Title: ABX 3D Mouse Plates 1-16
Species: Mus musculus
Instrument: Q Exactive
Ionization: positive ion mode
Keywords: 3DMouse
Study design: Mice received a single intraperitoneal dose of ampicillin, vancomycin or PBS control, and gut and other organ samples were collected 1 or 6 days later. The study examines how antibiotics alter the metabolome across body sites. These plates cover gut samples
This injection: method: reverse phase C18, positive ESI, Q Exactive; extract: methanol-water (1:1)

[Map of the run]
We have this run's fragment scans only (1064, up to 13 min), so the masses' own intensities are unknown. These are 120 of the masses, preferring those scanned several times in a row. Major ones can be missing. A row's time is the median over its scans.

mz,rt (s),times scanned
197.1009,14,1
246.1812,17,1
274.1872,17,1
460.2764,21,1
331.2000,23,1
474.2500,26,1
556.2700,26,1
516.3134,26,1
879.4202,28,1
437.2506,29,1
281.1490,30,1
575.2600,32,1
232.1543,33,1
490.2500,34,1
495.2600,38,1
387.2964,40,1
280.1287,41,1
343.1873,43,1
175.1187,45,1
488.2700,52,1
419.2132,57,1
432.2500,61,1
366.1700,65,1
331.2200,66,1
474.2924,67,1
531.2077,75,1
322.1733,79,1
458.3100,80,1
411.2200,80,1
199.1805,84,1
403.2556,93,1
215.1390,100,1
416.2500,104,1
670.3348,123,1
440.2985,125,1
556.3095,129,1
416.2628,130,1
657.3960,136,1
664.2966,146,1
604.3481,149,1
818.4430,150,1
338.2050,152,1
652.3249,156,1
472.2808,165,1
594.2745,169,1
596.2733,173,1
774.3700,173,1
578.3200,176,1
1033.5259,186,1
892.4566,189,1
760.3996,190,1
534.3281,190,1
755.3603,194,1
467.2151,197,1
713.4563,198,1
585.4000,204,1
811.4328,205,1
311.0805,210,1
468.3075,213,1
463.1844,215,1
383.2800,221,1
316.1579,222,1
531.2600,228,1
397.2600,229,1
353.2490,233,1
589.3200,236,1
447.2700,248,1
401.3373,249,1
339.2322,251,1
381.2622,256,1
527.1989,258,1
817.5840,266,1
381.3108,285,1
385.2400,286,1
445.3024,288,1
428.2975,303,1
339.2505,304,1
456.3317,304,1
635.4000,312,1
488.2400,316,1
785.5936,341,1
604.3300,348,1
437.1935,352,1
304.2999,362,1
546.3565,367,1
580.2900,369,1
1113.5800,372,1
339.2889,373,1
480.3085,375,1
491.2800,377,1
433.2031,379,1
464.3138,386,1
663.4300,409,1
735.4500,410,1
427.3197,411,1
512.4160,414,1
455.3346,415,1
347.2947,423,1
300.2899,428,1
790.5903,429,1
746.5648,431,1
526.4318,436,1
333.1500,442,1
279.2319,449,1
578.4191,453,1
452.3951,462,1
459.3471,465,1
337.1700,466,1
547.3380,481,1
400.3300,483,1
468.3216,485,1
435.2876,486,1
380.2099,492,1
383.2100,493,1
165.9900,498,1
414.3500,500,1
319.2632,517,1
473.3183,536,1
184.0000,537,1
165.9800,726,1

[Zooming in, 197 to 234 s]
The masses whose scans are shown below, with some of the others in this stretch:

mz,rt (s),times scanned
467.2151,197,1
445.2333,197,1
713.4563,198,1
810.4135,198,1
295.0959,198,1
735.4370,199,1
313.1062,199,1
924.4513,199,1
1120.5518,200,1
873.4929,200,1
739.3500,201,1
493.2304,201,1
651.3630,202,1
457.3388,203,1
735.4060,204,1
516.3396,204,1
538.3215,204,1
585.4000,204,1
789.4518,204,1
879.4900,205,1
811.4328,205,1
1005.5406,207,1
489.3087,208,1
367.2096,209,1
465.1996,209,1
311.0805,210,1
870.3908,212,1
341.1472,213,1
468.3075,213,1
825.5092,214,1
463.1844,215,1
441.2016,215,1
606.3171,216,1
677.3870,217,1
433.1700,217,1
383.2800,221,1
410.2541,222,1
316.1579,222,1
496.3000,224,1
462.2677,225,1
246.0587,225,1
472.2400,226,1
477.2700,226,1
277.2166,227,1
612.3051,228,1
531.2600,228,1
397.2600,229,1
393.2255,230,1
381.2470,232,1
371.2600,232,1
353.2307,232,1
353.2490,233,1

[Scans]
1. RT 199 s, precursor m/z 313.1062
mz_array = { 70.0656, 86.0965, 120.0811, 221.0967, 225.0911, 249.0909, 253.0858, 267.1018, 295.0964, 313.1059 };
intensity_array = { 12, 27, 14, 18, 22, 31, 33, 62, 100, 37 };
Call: Mass differences fit H2O to 295.0964, CH2O2 to 267.1018, C2H4O2 to 253.0858, CH2O2 + H2O to 249.0909. Fragments with one fitting formula: 120.0811 C8H10N+, 86.0965 C5H12N+, 70.0656 C4H8N+. Commonly read as 86.0965 (leucine or isoleucine immonium), though other structures fit. Formula candidates: C10H21N2O7S+ 0.29; C13H18ClN4O3+ 0.08. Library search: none.

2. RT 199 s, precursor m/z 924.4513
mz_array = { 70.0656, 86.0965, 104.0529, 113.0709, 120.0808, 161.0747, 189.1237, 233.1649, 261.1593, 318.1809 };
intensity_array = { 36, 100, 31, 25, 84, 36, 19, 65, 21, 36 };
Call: Fragments with one fitting formula: 120.0808 C8H10N+, 113.0709 C5H9N2O+, 86.0965 C5H12N+, 70.0656 C4H8N+. Commonly read as 120.0808 (phenylalanine immonium), 86.0965 (leucine or isoleucine immonium), 70.0656 (proline immonium), though other structures fit. Formula: undetermined. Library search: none.

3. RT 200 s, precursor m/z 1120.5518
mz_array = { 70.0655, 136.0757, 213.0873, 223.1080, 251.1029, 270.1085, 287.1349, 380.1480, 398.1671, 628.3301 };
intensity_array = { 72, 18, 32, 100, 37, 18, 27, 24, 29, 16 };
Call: Fragments with one fitting formula: 136.0757 C8H10NO+, 70.0655 C4H8N+. Commonly read as 136.0757 (tyrosine immonium), 70.0655 (proline immonium), though other structures fit. Formula: undetermined. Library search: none.

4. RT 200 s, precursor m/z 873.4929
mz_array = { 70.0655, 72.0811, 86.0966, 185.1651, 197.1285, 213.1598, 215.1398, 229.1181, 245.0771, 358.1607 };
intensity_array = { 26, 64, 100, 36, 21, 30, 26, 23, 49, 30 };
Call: Best ion formula, uncertain: C39H69N8O14+.
Peaks: 70.0655 = C4H8N+; 72.0811 = C4H10N+; 86.0966 = C5H12N+; 185.1651 = C10H21N2O+; 197.1285 = C10H17N2O2+; 213.1598 = C11H21N2O2+; 215.1398 = C10H19N2O3+; 229.1181 = C10H17N2O4+; 245.0771 = C9H13N2O6+

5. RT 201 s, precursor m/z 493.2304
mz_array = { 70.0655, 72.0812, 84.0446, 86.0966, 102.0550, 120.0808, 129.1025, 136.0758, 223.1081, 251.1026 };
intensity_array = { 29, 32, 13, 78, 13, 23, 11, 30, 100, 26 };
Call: Fragments with one fitting formula: 136.0758 C8H10NO+, 129.1025 C6H13N2O+, 120.0808 C8H10N+, 102.0550 C4H8NO2+, 86.0966 C5H12N+, 84.0446 C4H6NO+, 72.0812 C4H10N+, 70.0655 C4H8N+. Commonly read as 136.0758 (tyrosine immonium), 120.0808 (phenylalanine immonium), 86.0966 (leucine or isoleucine immonium), though other structures fit. Formula candidates: C21H38N2O9P+ 0.12. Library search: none.

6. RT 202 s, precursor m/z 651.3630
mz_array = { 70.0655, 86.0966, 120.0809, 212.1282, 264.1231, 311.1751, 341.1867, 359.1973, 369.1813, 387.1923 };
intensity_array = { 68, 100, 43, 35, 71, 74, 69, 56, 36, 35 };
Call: Best ion formula, uncertain: C32H51N4O10+.
Peaks: 70.0655 = C4H8N+; 86.0966 = C5H12N+; 120.0809 = C8H10N+; 212.1282 = C11H18NO3+; 264.1231 = C14H18NO4+; 311.1751 = C19H23N2O2+; 341.1867 = C20H25N2O3+; 359.1973 = C20H27N2O4+; 369.1813 = C21H25N2O4+; 387.1923 = C21H27N2O5+

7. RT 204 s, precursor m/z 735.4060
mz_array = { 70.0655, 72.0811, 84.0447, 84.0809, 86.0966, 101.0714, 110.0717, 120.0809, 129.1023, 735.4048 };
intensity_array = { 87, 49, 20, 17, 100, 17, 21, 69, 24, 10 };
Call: Fragments with one fitting formula: 129.1023 C6H13N2O+, 120.0809 C8H10N+, 101.0714 C4H9N2O+, 86.0966 C5H12N+, 84.0809 C5H10N+, 84.0447 C4H6NO+, 72.0811 C4H10N+, 70.0655 C4H8N+. Commonly read as 120.0809 (phenylalanine immonium), 84.0809 (lysine or pipecolate immonium), 84.0447 (glutamate or glutamine fragment), though other structures fit. Formula: undetermined. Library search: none.

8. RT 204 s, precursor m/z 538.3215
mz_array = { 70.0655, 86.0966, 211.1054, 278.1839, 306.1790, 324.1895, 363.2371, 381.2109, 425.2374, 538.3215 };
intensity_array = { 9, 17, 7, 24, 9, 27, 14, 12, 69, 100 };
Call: Ion C24H45N5NaO7+, likely [M+Na]+ of C24H45N5O7; structure open. Likely class: Carboxylic acids and derivatives.
Peaks: 70.0655 = C4H8N+; 86.0966 = C5H12N+; 211.1054 = C8H16N2NaO3+; 381.2109 = C16H30N4NaO5+ (C8H15NO2 lost); 425.2374 = C18H34N4NaO6+ (C6H11NO lost); 538.3215 = C24H45N5NaO7+ precursor

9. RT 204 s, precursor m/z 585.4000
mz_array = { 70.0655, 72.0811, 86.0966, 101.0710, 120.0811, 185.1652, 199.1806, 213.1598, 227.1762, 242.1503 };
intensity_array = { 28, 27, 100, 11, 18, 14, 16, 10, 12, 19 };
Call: [M+H]+ of C28H52N6O7; a weak lead is CC(C)CC(N)C(=O)NC(C(=O)NC(CCC(N)=O)C(=O)NC(CC(C)C)C(=O)NC(CC(C)C)C(=O)O)C(C)C or something close to it. Likely class: Carboxylic acids and derivatives.
Peaks: 70.0655 = C4H8N+; 72.0811 = C4H10N+; 86.0966 = C5H12N+; 101.0710 = C4H9N2O+; 120.0811 = C8H10N+; 185.1652 = C10H21N2O+; 199.1806 = C11H23N2O+; 213.1598 = C11H21N2O2+; 227.1762 = C12H23N2O2+; 242.1503 = C11H20N3O3+

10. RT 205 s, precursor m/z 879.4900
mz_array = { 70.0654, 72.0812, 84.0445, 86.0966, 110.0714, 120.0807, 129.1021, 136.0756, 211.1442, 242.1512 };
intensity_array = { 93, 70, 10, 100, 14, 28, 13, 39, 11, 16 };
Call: Best ion formula, uncertain: C45H65N8O10+. What was isolated is the M+2 isotope of that ion.

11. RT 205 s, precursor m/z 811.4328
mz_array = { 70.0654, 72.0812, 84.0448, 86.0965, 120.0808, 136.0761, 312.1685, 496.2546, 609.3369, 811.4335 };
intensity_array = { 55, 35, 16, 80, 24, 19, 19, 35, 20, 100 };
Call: Ion C38H60N8NaO10+, likely [M+Na]+ of C38H60N8O10; structure open. Another ion of the same compound would help confirm this.
Peaks: 70.0654 = C4H8N+; 72.0812 = C4H10N+; 84.0448 = C4H6NO+; 86.0965 = C5H12N+; 120.0808 = C8H10N+; 136.0761 = C8H10NO+; 811.4335 = C38H60N8NaO10+ precursor

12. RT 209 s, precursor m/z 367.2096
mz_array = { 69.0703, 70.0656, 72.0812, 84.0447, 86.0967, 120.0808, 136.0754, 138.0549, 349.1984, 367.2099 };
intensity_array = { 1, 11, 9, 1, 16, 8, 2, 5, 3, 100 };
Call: Mass differences fit H2O to 349.1984. Fragments with one fitting formula: 120.0808 C8H10N+, 86.0967 C5H12N+, 84.0447 C4H6NO+, 72.0812 C4H10N+, 70.0656 C4H8N+, 69.0703 C5H9+. Commonly read as 120.0808 (phenylalanine immonium), 86.0967 (leucine or isoleucine immonium), 70.0656 (proline immonium), though other structures fit. Formula: undetermined. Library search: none.

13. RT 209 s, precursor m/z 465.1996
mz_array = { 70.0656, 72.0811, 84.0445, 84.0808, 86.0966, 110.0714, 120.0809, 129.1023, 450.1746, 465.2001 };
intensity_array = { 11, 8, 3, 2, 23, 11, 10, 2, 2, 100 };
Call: Ion C24H30N2NaO6+, likely [M+Na]+ of C24H30N2O6; structure open. Another ion of the same compound would help confirm this.
Peaks: 70.0656 = C4H8N+; 72.0811 = C4H10N+; 84.0445 = C4H6NO+; 84.0808 = C5H10N+; 86.0966 = C5H12N+; 120.0809 = C8H10N+; 129.1023 = C6H13N2O+; 465.2001 = C24H30N2NaO6+ precursor

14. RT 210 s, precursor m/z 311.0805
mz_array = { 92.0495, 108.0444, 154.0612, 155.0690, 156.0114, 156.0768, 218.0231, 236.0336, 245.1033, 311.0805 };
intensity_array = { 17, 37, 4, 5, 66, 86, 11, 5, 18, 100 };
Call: Putatively Sulfadimethoxine (C12H14N4O4S, [M+H]+): COc1cc(NS(=O)(=O)c2ccc(N)cc2)nc(OC)n1 The isomer Sulfadoxine (COc1ncnc(NS(=O)(=O)c2ccc(N)cc2)c1OC) fits about as well.
Peaks: 92.0495 = C6H6N+; 108.0444 = C6H6NO+; 154.0612 = C6H8N3O2+ (C6H7NO2S lost); 156.0114 = C6H6NO2S+ (C6H9N3O2 lost); 156.0768 = C6H10N3O2+ (C6H5NO2S lost); 218.0231 = C6H8N3O4S+ (C6H7N lost); 245.1033 = C12H13N4O2+ (H2O2S lost); 311.0805 = C12H15N4O4S+ precursor

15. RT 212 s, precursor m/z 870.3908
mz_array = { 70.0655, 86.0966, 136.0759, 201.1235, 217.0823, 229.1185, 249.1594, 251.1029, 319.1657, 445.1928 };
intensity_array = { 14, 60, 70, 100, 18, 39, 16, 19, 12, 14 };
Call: Best ion formula, uncertain: C38H60N7O14S+.
Peaks: 70.0655 = C4H8N+; 86.0966 = C5H12N+; 136.0759 = C8H10NO+; 201.1235 = C9H17N2O3+; 217.0823 = C8H13N2O5+; 229.1185 = C10H17N2O4+; 249.1594 = C14H21N2O2+; 251.1029 = C12H15N2O4+

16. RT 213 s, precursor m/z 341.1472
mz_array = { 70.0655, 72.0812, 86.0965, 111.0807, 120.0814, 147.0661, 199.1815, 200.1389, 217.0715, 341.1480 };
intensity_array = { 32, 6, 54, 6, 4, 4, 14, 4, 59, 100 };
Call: Best ion formula, uncertain: C17H22N2NaO4+. This scan alone may not settle the call.
Possible structures for C17H22N2O4 [M+Na]+ (probability): Noopept, CCOC(=O)CNC(=O)C1CCCN1C(=O)Cc1ccccc1 10%; none of these 90%
Peaks: 70.0655 = C4H8N+; 72.0812 = C4H10N+; 86.0965 = C5H12N+; 111.0807 = C7H11O+; 120.0814 = C8H10N+; 147.0661 = C6H11O4+ (C11H11N2Na lost); 217.0715 = C10H12NNaO3+•; 341.1480 = C17H22N2NaO4+ precursor

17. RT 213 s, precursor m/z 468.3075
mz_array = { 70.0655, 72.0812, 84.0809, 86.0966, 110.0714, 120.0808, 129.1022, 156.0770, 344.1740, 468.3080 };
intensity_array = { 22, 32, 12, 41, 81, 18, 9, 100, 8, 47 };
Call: Best ion formula, uncertain: C24H42N3O6+. This scan alone may not settle the call.
Peaks: 70.0655 = C4H8N+; 72.0812 = C4H10N+; 84.0809 = C5H10N+; 86.0966 = C5H12N+; 110.0714 = C5H8N3+; 120.0808 = C8H10N+; 129.1022 = C6H13N2O+; 156.0770 = C6H10N3O2+; 468.3080 = C24H42N3O6+ precursor

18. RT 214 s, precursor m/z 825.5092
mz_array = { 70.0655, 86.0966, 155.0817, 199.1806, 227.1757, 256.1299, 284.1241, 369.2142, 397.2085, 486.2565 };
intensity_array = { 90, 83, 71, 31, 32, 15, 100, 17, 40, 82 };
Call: Best ion formula, uncertain: C39H69N8O11+.
Peaks: 70.0655 = C4H8N+; 86.0966 = C5H12N+; 155.0817 = C7H11N2O2+; 199.1806 = C11H23N2O+; 227.1757 = C12H23N2O2+; 284.1241 = C12H18N3O5+; 486.2565 = C21H36N5O8+

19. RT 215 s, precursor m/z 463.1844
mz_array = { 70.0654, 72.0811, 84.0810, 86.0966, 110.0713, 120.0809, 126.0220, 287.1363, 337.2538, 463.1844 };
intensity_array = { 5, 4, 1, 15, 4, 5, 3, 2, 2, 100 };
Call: [M+Na]+ of C24H28N2O6; best candidate, uncertain: Diferuloyl putrescine, COc1cc(C=CC(=O)NCCCCNC(=O)C=Cc2ccc(O)c(OC)c2)ccc1O.
Possible structures for C24H28N2O6 [M+Na]+ (probability): Diferuloyl putrescine, COc1cc(C=CC(=O)NCCCCNC(=O)C=Cc2ccc(O)c(OC)c2)ccc1O 65%; COc1ccc(C=CC(=O)NCCCCNC(=O)C=Cc2ccc(OC)c(O)c2)cc1O 5%; none of these 30%
Peaks: 70.0654 = C4H8N+; 72.0811 = C4H10N+; 84.0810 = C5H10N+; 86.0966 = C5H12N+; 120.0809 = C8H10N+; 287.1363 = C14H20N2NaO3+ (C10H8O3 lost); 463.1844 = C24H28N2NaO6+ precursor

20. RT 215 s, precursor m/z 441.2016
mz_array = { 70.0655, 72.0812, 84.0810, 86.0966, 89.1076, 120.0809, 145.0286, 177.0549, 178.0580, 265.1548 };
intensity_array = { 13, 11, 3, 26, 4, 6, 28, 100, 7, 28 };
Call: Comes out with scan 19, and the two masses fit one molecule, C24H28N2O6, as [M+Na]+ there and [M+H]+ here. Formula C24H28N2O6, ion [M+H]+. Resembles Diferuloyl putrescine (COc1cc(C=CC(=O)NCCCCNC(=O)C=Cc2ccc(O)c(OC)c2)ccc1O) but not peak for peak; possibly an isomer.
Peaks: 145.0286 = C9H5O2+; 177.0549 = C10H9O3+; 265.1548 = C14H21N2O3+ (C10H8O3 lost)

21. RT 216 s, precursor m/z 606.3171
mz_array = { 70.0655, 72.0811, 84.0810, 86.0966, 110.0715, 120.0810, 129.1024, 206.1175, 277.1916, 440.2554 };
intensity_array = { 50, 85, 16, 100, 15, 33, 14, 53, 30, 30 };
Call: Fragments with one fitting formula: 129.1024 C6H13N2O+, 120.0810 C8H10N+, 110.0715 C5H8N3+, 86.0966 C5H12N+, 84.0810 C5H10N+, 72.0811 C4H10N+, 70.0655 C4H8N+. Commonly read as 120.0810 (phenylalanine immonium), 86.0966 (leucine or isoleucine immonium), 84.0810 (lysine or pipecolate immonium), though other structures fit. Formula candidates: C34H44N3O7+ 0.15. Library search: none.

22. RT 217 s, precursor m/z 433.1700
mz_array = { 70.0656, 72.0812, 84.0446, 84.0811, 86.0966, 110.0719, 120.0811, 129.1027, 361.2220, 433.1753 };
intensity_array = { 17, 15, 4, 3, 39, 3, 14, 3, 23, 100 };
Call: Fragments with one fitting formula: 129.1027 C6H13N2O+, 120.0811 C8H10N+, 86.0966 C5H12N+, 84.0811 C5H10N+, 84.0446 C4H6NO+, 72.0812 C4H10N+, 70.0656 C4H8N+. Commonly read as 120.0811 (phenylalanine immonium), 86.0966 (leucine or isoleucine immonium), 70.0656 (proline immonium), though other structures fit. Formula: undetermined. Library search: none.

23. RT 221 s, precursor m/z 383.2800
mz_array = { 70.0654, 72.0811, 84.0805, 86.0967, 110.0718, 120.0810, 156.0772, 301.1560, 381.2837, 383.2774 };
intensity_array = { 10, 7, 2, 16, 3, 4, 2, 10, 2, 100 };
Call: Fragments with one fitting formula: 120.0810 C8H10N+, 86.0967 C5H12N+, 84.0805 C5H10N+, 72.0811 C4H10N+, 70.0654 C4H8N+. Commonly read as 120.0810 (phenylalanine immonium), 86.0967 (leucine or isoleucine immonium), 70.0654 (proline immonium), though other structures fit. Formula: undetermined. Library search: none.

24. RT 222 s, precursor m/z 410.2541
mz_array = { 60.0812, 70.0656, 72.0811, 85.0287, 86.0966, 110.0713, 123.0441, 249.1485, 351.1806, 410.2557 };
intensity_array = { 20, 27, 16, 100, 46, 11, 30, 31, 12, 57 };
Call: Level 3: CAR 15:4;O2 | C22H35NO6 | [M+H]+.
Peaks: 60.0812 = C3H10N+; 70.0656 = C4H8N+; 72.0811 = C4H10N+; 85.0287 = C4H5O2+; 86.0966 = C5H12N+; 123.0441 = C7H7O2+; 249.1485 = C15H21O3+ (C7H15NO3 lost); 351.1806 = C19H27O6+ (C3H9N lost); 410.2557 = C22H36NO6+ precursor

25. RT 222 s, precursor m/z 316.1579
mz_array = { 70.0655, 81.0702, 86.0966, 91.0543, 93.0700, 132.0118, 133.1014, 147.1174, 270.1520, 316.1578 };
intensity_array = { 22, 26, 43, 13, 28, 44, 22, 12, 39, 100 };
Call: Best ion formula, uncertain: C15H26NO4S+.
Peaks: 70.0655 = C4H8N+; 81.0702 = C6H9+; 86.0966 = C5H12N+; 91.0543 = C7H7+; 93.0700 = C7H9+; 132.0118 = C4H6NO2S+ (C11H20O2 lost); 133.1014 = C10H13+ (C5H13NO4S lost); 147.1174 = C11H15+ (C4H11NO4S lost); 270.1520 = C14H24NO2S+ (CH2O2 lost); 316.1578 = C15H26NO4S+ precursor

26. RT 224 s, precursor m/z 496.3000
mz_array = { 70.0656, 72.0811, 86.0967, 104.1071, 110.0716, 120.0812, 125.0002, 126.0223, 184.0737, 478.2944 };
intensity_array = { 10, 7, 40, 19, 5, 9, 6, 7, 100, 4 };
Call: Ion C23H47NO8P+, likely [M+H]+ of C23H46NO8P; structure open.
Peaks: 70.0656 = C4H8N+; 72.0811 = C4H10N+; 86.0967 = C5H12N+; 104.1071 = C5H14NO+; 120.0812 = C8H10N+; 125.0002 = C2H6O4P+; 184.0737 = C5H15NO4P+; 478.2944 = C23H45NO7P+ (H2O lost)

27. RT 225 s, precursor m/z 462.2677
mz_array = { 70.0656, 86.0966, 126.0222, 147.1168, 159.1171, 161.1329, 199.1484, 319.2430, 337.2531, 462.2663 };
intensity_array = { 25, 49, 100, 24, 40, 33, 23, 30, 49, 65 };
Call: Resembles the [M+H-2H2O]+ spectrum of taurohyocholic acid (CC(CCC(=O)NCCS(=O)(=O)O)C1CCC2C3C(O)C(O)C4CC(O)CCC4(C)C3CCC12C, m/z 480.2778); the precursor differs by -H2O. That gives C26H40NO4S+. The scaffold is a hypothesis.
Peaks: 126.0222 = C2H8NO3S+; 147.1168 = C11H15+; 159.1171 = C12H15+; 161.1329 = C12H17+; 199.1484 = C15H19+; 319.2430 = C24H31+; 337.2531 = C24H33O+ (C2H7NO3S lost); 462.2663 = C26H40NO4S+ precursor

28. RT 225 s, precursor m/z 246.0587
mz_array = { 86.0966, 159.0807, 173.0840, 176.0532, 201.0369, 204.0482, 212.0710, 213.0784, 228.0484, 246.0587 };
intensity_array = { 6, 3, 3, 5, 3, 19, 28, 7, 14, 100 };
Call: Ion C13H12NO2S+, likely [M+H]+ of C13H11NO2S; structure open.
Peaks: 159.0807 = C11H11O+ (C2HNOS lost); 173.0840 = C11H11NO+•; 176.0532 = C10H10NS+ (C3H2O2 lost); 201.0369 = C12H9OS+ (CH3NO lost); 204.0482 = C11H10NOS+ (C2H2O lost); 212.0710 = C13H10NO2+ (H2S lost); 213.0784 = C13H11NO2+•; 228.0484 = C13H10NOS+ (H2O lost); 246.0587 = C13H12NO2S+ precursor

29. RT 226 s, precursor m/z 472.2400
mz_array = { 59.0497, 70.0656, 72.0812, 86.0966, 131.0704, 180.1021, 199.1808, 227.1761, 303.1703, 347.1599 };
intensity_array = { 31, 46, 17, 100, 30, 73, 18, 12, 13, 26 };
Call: Best ion formula, uncertain: C20H34N5O8+. This spectrum alone may not be enough to confirm it.
Peaks: 59.0497 = C3H7O+; 70.0656 = C4H8N+; 72.0812 = C4H10N+; 86.0966 = C5H12N+; 131.0704 = C6H11O3+; 180.1021 = C10H14NO2+; 199.1808 = C11H23N2O+; 227.1761 = C12H23N2O2+; 303.1703 = C17H23N2O3+ (C3H11N3O5 lost); 347.1599 = C18H23N2O5+

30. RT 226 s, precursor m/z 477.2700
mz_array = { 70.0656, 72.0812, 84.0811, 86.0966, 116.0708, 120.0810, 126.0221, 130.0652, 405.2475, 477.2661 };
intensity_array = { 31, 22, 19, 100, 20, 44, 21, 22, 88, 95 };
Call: Fragments with one fitting formula: 130.0652 C9H8N+, 120.0810 C8H10N+, 116.0708 C5H10NO2+, 86.0966 C5H12N+, 84.0811 C5H10N+, 72.0812 C4H10N+, 70.0656 C4H8N+. Commonly read as 130.0652 (indole methylene), 120.0810 (phenylalanine immonium), 84.0811 (lysine or pipecolate immonium), though other structures fit. Formula: undetermined. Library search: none.

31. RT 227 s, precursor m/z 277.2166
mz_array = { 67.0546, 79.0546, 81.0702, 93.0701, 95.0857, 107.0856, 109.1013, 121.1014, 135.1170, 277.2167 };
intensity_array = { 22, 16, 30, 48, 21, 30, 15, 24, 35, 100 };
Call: Ion formula C18H29O2+; adduct and structure open.
Peaks: 67.0546 = C5H7+; 79.0546 = C6H7+ (C12H22O2 lost); 81.0702 = C6H9+ (C12H20O2 lost); 93.0701 = C7H9+ (C11H20O2 lost); 95.0857 = C7H11+ (C11H18O2 lost); 107.0856 = C8H11+ (C10H18O2 lost); 109.1013 = C8H13+ (C10H16O2 lost); 121.1014 = C9H13+ (C9H16O2 lost); 135.1170 = C10H15+ (C8H14O2 lost); 277.2167 = C18H29O2+ precursor

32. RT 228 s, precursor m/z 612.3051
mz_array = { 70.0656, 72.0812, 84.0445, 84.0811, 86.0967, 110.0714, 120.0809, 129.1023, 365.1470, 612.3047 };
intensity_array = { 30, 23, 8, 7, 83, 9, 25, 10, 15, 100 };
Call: Fragments with one fitting formula: 129.1023 C6H13N2O+, 120.0809 C8H10N+, 110.0714 C5H8N3+, 86.0967 C5H12N+, 84.0811 C5H10N+, 84.0445 C4H6NO+, 72.0812 C4H10N+, 70.0656 C4H8N+. Commonly read as 120.0809 (phenylalanine immonium), 86.0967 (leucine or isoleucine immonium), 70.0656 (proline immonium), though other structures fit. Formula: undetermined. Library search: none.

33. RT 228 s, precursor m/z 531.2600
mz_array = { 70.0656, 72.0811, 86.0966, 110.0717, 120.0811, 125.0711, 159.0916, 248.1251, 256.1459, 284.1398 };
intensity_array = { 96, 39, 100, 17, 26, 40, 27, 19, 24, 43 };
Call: Fragments with one fitting formula: 159.0916 C10H11N2+, 125.0711 C6H9N2O+, 120.0811 C8H10N+, 86.0966 C5H12N+, 72.0811 C4H10N+, 70.0656 C4H8N+. Commonly read as 159.0916 (tryptophan immonium), 120.0811 (phenylalanine immonium), 86.0966 (leucine or isoleucine immonium), though other structures fit. Formula: undetermined. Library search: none.

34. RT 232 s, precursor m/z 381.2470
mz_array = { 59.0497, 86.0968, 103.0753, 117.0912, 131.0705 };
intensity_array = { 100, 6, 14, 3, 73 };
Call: Ion C18H37O8+, likely [M+H]+ of C18H36O8; structure open.
Possible structures for C18H36O8 [M+H]+ (probability): CC(O)COC(C)COC(C)COC(C)COC(C)COC(C)C(=O)O (in silico) 18%; CC(O)COC(C)COC(C)COC(C)C(=O)OC(C)COC(C)CO 5%; CC(O)COC(C)COC(C)COC(C)COC(C)COCCC(=O)O 3%; none of these 74%
Peaks: 59.0497 = C3H7O+; 103.0753 = C5H11O2+; 131.0705 = C6H11O3+

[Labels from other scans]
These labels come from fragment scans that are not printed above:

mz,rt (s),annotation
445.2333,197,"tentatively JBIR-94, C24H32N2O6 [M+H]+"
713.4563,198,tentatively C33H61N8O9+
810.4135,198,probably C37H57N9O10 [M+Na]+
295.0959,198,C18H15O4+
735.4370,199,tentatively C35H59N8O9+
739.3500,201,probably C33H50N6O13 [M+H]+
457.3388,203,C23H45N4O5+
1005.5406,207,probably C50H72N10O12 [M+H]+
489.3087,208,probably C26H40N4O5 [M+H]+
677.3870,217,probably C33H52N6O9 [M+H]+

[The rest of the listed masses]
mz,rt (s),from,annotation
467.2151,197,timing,probably [M+Na]+ of the molecule that gives 445.2333 (tentatively JBIR-94)
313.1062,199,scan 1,unknown
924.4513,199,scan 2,unknown
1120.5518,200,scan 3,unknown
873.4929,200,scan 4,tentatively C39H69N8O14+
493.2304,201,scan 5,unknown
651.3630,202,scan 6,tentatively C32H51N4O10+
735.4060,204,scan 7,unknown
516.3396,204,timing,probably [M+H]+ of the molecule that gives 538.3215 (C24H45N5O7)
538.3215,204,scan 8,probably C24H45N5O7 [M+Na]+
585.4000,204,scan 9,"tentatively CC(C)CC(N)C(=O)NC(C(=O)NC(CCC(N)=O)C(=O)NC(CC(C)C)C(=O)NC(CC(C)C)C(=O)O)C(C)C or an isomer, C28H52N6O7 [M+H]+"
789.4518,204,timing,probably [M+H]+ of the molecule that gives 811.4328 (C38H60N8O10)
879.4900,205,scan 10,perhaps an isotope peak of C45H65N8O10+
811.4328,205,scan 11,probably C38H60N8O10 [M+Na]+
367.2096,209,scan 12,unknown
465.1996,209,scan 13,probably C24H30N2O6 [M+Na]+
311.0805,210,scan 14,"putatively Sulfadimethoxine or an isomer, C12H14N4O4S [M+H]+, often an added standard"
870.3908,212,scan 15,tentatively C38H60N7O14S+
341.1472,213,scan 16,tentatively C17H22N2NaO4+
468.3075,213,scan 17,tentatively C24H42N3O6+
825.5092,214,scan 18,tentatively C39H69N8O11+
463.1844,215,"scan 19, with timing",probably [M+Na]+ of the molecule that gives 441.2016 (tentatively Diferuloyl putrescine or an isomer)
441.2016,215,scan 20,"tentatively Diferuloyl putrescine or an isomer, C24H28N2O6 [M+H]+"
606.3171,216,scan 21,unknown
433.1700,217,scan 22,unknown
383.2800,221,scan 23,unknown
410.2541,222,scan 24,"CAR 15:4;O2, C22H35NO6 [M+H]+"
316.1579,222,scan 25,tentatively C15H26NO4S+
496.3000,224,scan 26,probably C23H46NO8P [M+H]+
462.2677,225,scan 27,C26H40NO4S+
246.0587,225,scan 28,probably C13H11NO2S [M+H]+
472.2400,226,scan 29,tentatively C20H34N5O8+
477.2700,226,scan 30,unknown
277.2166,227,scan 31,C18H29O2+
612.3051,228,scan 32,unknown
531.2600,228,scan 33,unknown
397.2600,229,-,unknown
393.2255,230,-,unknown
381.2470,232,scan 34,probably C18H36O8 [M+H]+
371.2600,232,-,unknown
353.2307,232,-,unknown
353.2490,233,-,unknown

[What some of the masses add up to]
- At 197 s, 2 masses probably come from one molecule, tentatively JBIR-94 (C24H32N2O6): 445.2333 [M+H]+ and 467.2151 [M+Na]+.
- At 204 s, 2 masses probably come from one molecule, C24H45N5O7: 538.3215 [M+Na]+ and 516.3396 [M+H]+.
- At 205 s, 2 masses probably come from one molecule, C38H60N8O10: 811.4328 [M+Na]+ and 789.4518 [M+H]+.
- At 215 s, 2 masses probably come from one molecule, tentatively Diferuloyl putrescine or an isomer (C24H28N2O6): 441.2016 [M+H]+ and 463.1844 [M+Na]+.